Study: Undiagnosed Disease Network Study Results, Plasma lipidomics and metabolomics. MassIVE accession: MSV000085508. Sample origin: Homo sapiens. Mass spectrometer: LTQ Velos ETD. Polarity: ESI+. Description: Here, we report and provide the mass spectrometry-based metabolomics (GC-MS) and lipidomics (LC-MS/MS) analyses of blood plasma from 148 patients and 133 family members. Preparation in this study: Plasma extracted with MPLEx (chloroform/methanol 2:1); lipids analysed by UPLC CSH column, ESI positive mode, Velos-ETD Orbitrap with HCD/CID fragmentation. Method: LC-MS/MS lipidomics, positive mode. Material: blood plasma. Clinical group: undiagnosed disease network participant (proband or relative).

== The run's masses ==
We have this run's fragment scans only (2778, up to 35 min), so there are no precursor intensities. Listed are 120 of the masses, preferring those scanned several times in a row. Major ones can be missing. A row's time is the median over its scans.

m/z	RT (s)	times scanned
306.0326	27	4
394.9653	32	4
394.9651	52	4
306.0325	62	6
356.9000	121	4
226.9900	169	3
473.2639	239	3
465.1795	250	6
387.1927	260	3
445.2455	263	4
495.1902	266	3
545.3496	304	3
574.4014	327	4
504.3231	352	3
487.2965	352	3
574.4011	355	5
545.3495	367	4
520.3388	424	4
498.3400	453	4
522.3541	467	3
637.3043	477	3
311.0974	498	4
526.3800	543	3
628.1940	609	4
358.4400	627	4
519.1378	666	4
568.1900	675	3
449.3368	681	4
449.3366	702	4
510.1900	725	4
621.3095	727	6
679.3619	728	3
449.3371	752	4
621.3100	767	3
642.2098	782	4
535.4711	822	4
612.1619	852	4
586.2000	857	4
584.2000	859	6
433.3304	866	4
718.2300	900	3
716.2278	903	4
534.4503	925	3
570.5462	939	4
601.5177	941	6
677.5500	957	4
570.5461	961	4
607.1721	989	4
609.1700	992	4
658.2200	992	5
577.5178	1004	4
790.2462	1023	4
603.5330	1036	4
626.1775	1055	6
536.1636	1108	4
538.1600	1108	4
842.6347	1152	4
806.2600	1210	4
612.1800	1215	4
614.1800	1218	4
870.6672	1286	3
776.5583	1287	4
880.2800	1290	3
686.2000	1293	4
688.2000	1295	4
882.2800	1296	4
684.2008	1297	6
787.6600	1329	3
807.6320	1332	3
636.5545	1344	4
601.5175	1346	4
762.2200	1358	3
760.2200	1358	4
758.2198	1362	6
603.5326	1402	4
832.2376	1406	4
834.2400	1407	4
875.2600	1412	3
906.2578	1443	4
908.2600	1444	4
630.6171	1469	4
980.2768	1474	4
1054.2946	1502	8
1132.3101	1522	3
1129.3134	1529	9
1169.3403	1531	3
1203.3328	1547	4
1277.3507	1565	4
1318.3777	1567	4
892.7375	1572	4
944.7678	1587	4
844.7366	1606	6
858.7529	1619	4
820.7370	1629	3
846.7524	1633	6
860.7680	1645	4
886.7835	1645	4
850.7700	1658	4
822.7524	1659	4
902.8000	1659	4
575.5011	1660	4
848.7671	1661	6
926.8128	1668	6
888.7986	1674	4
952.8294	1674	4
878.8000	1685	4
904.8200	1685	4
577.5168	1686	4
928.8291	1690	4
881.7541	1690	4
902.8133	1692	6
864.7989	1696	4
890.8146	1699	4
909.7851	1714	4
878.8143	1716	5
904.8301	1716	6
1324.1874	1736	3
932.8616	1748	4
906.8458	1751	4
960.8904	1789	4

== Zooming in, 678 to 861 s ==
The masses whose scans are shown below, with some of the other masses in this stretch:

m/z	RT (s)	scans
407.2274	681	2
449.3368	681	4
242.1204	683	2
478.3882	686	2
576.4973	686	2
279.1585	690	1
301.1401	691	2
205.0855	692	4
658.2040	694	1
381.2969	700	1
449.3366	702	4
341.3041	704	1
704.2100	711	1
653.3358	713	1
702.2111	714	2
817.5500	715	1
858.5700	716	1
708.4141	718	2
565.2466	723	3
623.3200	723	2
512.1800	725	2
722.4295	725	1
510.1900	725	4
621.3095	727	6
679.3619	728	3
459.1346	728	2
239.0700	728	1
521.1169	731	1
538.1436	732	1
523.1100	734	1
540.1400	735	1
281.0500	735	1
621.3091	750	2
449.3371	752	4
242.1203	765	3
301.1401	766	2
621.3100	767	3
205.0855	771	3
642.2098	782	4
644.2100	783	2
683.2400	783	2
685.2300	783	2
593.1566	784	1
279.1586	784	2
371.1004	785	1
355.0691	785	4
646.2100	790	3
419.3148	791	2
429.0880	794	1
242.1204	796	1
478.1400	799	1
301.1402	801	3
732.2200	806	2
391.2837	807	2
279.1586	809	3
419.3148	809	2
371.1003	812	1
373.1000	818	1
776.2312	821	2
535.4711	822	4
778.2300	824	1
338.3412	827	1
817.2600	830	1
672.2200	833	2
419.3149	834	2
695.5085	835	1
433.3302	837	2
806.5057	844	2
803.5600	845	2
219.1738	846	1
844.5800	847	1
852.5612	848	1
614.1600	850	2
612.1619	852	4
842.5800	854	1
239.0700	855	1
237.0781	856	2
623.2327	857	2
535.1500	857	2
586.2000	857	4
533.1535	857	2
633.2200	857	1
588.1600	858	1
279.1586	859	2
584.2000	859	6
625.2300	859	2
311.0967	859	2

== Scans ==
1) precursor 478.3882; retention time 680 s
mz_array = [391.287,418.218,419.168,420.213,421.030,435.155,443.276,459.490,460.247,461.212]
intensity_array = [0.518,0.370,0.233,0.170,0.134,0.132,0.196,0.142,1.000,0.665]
Ion formula probably C29H52NO4+. Much of the strong signal is not assigned to this ion.

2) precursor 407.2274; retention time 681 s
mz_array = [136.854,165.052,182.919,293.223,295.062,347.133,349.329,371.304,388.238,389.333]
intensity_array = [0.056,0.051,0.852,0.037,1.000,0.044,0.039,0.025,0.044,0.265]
Ion formula probably C20H39O4S2+. This scan alone may not settle the call. Much of the strong signal is not assigned to this ion.

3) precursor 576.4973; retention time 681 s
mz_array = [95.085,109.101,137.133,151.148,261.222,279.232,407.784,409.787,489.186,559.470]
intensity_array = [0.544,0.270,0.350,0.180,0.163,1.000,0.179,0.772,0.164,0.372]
Fragment formulas: 559.470 C36H63O4+, 279.232 C18H31O2+, 95.085 C7H11+. The ion is C36H66NO4+. Estimated probability 0.93.

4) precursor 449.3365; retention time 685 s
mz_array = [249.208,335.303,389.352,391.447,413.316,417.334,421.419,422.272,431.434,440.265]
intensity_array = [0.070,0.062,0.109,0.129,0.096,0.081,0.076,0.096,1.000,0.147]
Ion formula probably C26H45N2O4+. This scan alone may not settle the call. Much of the strong signal is not assigned to this ion.

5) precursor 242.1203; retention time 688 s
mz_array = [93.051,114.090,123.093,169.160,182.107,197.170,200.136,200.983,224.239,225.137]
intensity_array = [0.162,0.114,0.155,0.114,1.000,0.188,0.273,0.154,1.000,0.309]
Ion formula probably C12H20NO2S+. This scan alone may not settle the call. Much of the strong signal is not assigned to this ion.

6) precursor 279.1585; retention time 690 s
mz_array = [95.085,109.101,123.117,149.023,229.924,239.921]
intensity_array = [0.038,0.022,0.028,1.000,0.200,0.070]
C16H23O4+; most likely C16H22O4 as [M+H]+. No structure assigned. Estimated probability 0.91.

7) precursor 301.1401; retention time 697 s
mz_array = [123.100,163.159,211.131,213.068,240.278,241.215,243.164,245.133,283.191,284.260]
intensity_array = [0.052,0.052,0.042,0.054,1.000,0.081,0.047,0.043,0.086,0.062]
Ion formula probably C16H22NaO4+. This scan alone may not settle the call. Much of the strong signal is not assigned to this ion.

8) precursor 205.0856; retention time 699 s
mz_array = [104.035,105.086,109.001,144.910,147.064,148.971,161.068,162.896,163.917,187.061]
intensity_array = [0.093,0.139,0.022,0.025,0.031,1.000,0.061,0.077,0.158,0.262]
Ion formula probably C12H13O3+. This scan alone may not settle the call. Much of the strong signal is not assigned to this ion.

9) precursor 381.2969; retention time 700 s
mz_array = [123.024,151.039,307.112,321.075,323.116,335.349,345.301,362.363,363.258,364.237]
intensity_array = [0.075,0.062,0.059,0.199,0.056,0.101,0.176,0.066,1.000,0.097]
Ion formula probably C21H42NaO4+. Another ion of the same compound would help confirm this. Much of the strong signal is not assigned to this ion.

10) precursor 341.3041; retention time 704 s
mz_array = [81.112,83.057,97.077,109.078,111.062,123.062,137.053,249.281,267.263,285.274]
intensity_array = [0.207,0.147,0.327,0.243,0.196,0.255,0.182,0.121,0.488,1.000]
The ion is C21H41O3+. This scan alone may not settle the call. Much of the strong signal is not assigned to this ion.

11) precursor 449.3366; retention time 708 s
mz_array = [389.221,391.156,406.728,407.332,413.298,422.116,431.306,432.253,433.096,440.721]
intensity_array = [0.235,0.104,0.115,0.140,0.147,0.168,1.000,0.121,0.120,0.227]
Ion formula probably C26H45N2O4+. This scan alone may not settle the call. Much of the strong signal is not assigned to this ion.

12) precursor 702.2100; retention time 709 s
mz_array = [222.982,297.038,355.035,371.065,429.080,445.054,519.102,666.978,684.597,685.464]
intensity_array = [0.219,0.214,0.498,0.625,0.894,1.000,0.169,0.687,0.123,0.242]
Likely siloxane background ion. This scan alone may not settle the call. Estimated probability 0.93.

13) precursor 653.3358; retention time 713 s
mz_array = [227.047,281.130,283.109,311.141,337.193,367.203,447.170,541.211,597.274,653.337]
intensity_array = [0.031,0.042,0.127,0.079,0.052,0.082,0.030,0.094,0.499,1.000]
Neutral losses: C4H8 to 597.274. Formula candidates: C34H55O8P2+, score 0.14.

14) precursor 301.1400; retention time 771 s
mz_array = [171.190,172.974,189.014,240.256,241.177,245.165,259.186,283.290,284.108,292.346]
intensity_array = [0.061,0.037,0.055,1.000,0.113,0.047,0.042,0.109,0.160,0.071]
Ion formula probably C16H22NaO4+. This scan alone may not settle the call. Much of the strong signal is not assigned to this ion.

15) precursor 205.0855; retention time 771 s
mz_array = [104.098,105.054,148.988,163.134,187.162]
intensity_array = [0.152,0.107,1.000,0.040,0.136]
Ion formula probably C12H13O3+. This scan alone may not settle the call. Much of the strong signal is not assigned to this ion.

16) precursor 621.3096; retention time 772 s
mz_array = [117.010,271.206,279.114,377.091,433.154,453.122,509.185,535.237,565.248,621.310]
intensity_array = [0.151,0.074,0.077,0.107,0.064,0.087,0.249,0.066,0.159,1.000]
Neutral losses: C4H8 to 565.248. Tentatively CC(C)(C)c1ccc(OP2OCC3(CO2)COP(=O)(Oc2ccc(C(C)(C)C)cc2C(C)(C)C)OC3)c(C(C)(C)C)c1 (C33H50O7P2, [M+H]+). Estimated probability 0.55.
Possible structures for C33H50O7P2 [M+H]+ (probability):
  0.55 CC(C)(C)c1ccc(OP2OCC3(CO2)COP(=O)(Oc2ccc(C(C)(C)C)cc2C(C)(C)C)OC3)c(C(C)(C)C)c1
  0.45 none of these

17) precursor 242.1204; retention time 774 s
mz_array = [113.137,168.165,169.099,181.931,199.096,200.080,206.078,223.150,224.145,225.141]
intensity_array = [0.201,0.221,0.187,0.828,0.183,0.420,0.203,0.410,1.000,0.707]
Ion formula probably C12H20NO2S+. This scan alone may not settle the call. Much of the strong signal is not assigned to this ion.

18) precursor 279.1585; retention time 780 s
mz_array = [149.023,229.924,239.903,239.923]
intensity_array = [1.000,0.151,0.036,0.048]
[M+H]+ of C16H22O4; a weak lead is Dibutyl phthalate, CCCCOC(=O)c1ccccc1C(=O)OCCCC or something close to it. Estimated probability 0.61. Class: Benzene and substituted derivatives. This scan alone may not settle the call.
Possible structures for C16H22O4 [M+H]+ (probability):
  0.42 Dibutyl phthalate, CCCCOC(=O)c1ccccc1C(=O)OCCCC
  0.05 Octyl hydrogen phthalate, CCCCCCCCOC(=O)c1ccccc1C(=O)O
  0.04 Diisobutyl phthalate, CC(C)COC(=O)c1ccccc1C(=O)OCC(C)C
  0.49 none of these

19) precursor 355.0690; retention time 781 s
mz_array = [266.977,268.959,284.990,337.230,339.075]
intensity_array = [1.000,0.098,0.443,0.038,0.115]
Likely inorganic or metal-containing ion. This scan alone may not settle the call. Estimated probability 0.78.

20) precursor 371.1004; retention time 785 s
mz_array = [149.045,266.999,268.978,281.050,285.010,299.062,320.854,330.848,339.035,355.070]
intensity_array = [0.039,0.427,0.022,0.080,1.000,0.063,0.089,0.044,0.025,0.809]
Likely siloxane background ion. This scan alone may not settle the call. Estimated probability 0.93.

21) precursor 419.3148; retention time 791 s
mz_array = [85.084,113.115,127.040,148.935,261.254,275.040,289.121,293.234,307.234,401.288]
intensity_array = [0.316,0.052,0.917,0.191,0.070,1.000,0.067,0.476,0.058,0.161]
The ion is C26H43O4+. This scan alone may not settle the call. Much of the strong signal is not assigned to this ion.

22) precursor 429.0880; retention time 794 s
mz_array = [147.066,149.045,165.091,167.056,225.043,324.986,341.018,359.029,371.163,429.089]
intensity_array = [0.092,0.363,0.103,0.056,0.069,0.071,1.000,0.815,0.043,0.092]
Likely siloxane background ion. Estimated probability 0.95.

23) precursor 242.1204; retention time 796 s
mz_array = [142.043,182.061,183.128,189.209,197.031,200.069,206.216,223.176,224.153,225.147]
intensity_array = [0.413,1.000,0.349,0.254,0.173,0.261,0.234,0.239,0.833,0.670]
Ion formula probably C12H20NO2S+. This scan alone may not settle the call. Much of the strong signal is not assigned to this ion.

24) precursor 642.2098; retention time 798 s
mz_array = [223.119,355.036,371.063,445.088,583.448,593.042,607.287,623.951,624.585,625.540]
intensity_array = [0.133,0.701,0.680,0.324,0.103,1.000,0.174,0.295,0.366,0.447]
Likely siloxane background ion. This scan alone may not settle the call. Estimated probability 0.93.

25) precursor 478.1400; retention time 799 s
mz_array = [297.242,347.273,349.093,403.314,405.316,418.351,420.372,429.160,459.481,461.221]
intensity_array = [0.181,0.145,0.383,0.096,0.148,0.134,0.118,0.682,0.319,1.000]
Likely siloxane background ion. This scan alone may not settle the call. Estimated probability 0.93.

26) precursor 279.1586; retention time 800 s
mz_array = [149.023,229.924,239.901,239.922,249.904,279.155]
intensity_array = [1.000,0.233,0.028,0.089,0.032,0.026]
C16H23O4+; most likely C16H22O4 as [M+H]+. No structure assigned. Estimated probability 0.92.

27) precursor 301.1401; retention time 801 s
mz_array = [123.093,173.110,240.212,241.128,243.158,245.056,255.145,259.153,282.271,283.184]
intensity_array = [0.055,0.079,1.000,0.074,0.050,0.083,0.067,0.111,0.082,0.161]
The ion is C16H22NaO4+. Another ion of the same compound would help confirm this. Much of the strong signal is not assigned to this ion.

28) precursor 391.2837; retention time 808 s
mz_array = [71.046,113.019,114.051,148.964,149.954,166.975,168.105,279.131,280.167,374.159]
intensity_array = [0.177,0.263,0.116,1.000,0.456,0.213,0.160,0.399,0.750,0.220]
Ion formula probably C24H39O4+. This scan alone may not settle the call. Much of the strong signal is not assigned to this ion.

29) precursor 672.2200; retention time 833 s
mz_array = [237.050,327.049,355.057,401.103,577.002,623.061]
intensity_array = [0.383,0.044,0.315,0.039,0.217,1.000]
Likely siloxane background ion. This scan alone may not settle the call. Estimated probability 0.93.

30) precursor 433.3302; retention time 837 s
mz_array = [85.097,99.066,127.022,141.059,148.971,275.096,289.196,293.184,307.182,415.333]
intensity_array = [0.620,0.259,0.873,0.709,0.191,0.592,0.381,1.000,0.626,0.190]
Ion formula probably C27H45O4+. This scan alone may not settle the call. Much of the strong signal is not assigned to this ion.

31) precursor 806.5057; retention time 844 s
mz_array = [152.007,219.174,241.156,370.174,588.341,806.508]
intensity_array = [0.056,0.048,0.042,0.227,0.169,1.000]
Assigned product ions: 370.174 C18H25N3NaO4+, 241.156 C15H22NaO+, 219.174 C15H23O+, 152.007 C3H3N3NaO3+. [M+Na]+ of C48H69N3O6; a weak lead is CC(C)Cc1cc(Cn2c(=O)n(Cc3cc(CC(C)C)c(O)c(C(C)(C)C)c3)c(=O)n(Cc3cc(CC(C)C)c(O)c(C(C)(C)C)c3)c2=O)cc(C(C)(C)C)c1O or something close to it. Estimated probability 0.51.

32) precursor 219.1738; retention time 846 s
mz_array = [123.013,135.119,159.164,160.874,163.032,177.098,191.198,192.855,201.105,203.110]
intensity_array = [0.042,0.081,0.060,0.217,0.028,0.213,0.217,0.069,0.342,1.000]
Ion formula probably C15H23O+. Much of the strong signal is not assigned to this ion.

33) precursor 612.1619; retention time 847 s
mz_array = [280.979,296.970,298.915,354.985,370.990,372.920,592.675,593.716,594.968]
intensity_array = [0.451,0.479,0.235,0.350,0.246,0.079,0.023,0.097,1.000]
Likely siloxane background ion. This scan alone may not settle the call. Estimated probability 0.93.

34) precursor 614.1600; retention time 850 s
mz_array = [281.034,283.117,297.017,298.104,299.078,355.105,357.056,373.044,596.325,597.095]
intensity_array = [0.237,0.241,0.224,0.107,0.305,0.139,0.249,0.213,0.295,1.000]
Likely siloxane background ion. This scan alone may not settle the call. Estimated probability 0.93.

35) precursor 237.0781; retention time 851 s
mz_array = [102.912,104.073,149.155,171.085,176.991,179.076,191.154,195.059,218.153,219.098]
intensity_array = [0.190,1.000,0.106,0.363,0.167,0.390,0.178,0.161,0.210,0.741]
Ion formula probably C12H14ClN2O+. This scan alone may not settle the call. Much of the strong signal is not assigned to this ion.

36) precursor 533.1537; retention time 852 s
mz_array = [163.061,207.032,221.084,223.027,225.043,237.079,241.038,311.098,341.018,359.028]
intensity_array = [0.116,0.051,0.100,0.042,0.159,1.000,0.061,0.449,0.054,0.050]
Formula candidates: C20H29N4O11S+, score 0.23.

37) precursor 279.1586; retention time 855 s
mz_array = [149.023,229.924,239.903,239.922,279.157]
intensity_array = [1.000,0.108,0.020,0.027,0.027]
C16H23O4+; most likely C16H22O4 as [M+H]+. No structure assigned. Estimated probability 0.92.

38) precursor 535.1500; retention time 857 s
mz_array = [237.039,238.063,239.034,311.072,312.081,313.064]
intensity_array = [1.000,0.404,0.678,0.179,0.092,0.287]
Formula candidates: C19H27N4O14+, score 0.09.

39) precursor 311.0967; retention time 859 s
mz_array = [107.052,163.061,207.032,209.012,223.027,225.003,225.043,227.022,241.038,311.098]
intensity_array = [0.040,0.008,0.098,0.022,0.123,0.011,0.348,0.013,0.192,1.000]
Likely siloxane background ion. Estimated probability 0.95.

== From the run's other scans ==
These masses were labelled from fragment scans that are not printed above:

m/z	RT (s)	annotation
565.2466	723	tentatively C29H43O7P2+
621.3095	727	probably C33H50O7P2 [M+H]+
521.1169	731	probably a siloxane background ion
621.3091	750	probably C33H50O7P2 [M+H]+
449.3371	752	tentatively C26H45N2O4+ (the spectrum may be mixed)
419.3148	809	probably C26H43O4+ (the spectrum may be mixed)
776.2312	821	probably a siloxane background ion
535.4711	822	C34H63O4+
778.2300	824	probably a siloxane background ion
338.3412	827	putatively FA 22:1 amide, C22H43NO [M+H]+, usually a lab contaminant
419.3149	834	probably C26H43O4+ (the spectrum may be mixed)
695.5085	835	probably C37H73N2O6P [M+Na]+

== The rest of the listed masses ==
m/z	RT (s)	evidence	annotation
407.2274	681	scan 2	tentatively C20H39O4S2+ (the spectrum may be mixed)
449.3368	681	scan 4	tentatively C26H45N2O4+ (the spectrum may be mixed)
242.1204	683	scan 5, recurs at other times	tentatively C12H20NO2S+ (the spectrum may be mixed) (perhaps background, or a peak's tail)
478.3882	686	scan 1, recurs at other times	tentatively C29H52NO4+ (the spectrum may be mixed) (perhaps background, or a peak's tail)
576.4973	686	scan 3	C36H66NO4+
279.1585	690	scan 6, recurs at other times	probably C16H22O4 [M+H]+ (perhaps background, or a peak's tail)
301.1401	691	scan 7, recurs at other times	tentatively C16H22NaO4+ (the spectrum may be mixed) (perhaps background, or a peak's tail)
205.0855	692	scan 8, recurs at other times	tentatively C12H13O3+ (the spectrum may be mixed) (perhaps background, or a peak's tail)
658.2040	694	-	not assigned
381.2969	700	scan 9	tentatively C21H42NaO4+ (the spectrum may be mixed)
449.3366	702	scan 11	tentatively C26H45N2O4+ (the spectrum may be mixed)
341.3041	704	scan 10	probably C21H41O3+ (the spectrum may be mixed)
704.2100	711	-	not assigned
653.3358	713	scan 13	not assigned
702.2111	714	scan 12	probably a siloxane background ion
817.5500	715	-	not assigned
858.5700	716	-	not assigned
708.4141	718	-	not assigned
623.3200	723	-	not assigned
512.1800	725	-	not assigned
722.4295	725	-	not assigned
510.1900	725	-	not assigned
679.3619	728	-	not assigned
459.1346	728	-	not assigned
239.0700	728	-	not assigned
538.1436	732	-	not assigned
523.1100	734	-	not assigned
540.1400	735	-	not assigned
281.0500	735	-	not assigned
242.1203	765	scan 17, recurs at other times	tentatively C12H20NO2S+ (the spectrum may be mixed) (perhaps background, or a peak's tail)
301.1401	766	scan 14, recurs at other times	tentatively C16H22NaO4+ (the spectrum may be mixed) (perhaps background, or a peak's tail)
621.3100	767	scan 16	tentatively CC(C)(C)c1ccc(OP2OCC3(CO2)COP(=O)(Oc2ccc(C(C)(C)C)cc2C(C)(C)C)OC3)c(C(C)(C)C)c1, C33H50O7P2 [M+H]+, usually a lab contaminant
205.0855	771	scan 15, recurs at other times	tentatively C12H13O3+ (the spectrum may be mixed) (perhaps background, or a peak's tail)
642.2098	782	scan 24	probably a siloxane background ion
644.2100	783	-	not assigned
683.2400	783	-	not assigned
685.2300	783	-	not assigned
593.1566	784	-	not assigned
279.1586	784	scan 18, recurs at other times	tentatively Dibutyl phthalate or an isomer, C16H22O4 [M+H]+, usually a lab contaminant (perhaps background, or a peak's tail)
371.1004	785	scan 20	probably a siloxane background ion
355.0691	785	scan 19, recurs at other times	probably an inorganic or metal-containing ion (perhaps background, or a peak's tail)
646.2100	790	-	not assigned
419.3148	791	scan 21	probably C26H43O4+ (the spectrum may be mixed)
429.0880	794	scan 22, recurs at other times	probably a siloxane background ion (perhaps background, or a peak's tail)
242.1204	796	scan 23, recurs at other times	tentatively C12H20NO2S+ (the spectrum may be mixed) (perhaps background, or a peak's tail)
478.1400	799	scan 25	probably a siloxane background ion
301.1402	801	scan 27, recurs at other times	probably C16H22NaO4+ (the spectrum may be mixed) (perhaps background, or a peak's tail)
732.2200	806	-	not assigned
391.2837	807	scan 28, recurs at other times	tentatively C24H39O4+ (the spectrum may be mixed) (perhaps background, or a peak's tail)
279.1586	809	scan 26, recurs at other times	probably C16H22O4 [M+H]+ (perhaps background, or a peak's tail)
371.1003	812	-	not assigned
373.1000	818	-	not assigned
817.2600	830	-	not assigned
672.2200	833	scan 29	probably a siloxane background ion
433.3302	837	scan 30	tentatively C27H45O4+ (the spectrum may be mixed)
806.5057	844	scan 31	tentatively CC(C)Cc1cc(Cn2c(=O)n(Cc3cc(CC(C)C)c(O)c(C(C)(C)C)c3)c(=O)n(Cc3cc(CC(C)C)c(O)c(C(C)(C)C)c3)c2=O)cc(C(C)(C)C)c1O or an isomer, C48H69N3O6 [M+Na]+, usually a lab contaminant
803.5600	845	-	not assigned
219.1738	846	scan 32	tentatively C15H23O+ (the spectrum may be mixed)
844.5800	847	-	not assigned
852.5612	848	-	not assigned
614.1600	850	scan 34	probably a siloxane background ion
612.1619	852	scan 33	probably a siloxane background ion
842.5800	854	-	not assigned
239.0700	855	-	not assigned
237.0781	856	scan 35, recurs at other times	tentatively C12H14ClN2O+ (the spectrum may be mixed) (perhaps background, or a peak's tail)
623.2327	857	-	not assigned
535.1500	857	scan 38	not assigned
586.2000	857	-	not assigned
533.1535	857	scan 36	not assigned
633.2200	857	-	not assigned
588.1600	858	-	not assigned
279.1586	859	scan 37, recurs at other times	probably C16H22O4 [M+H]+ (perhaps background, or a peak's tail)
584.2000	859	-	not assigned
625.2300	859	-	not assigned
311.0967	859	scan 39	probably a siloxane background ion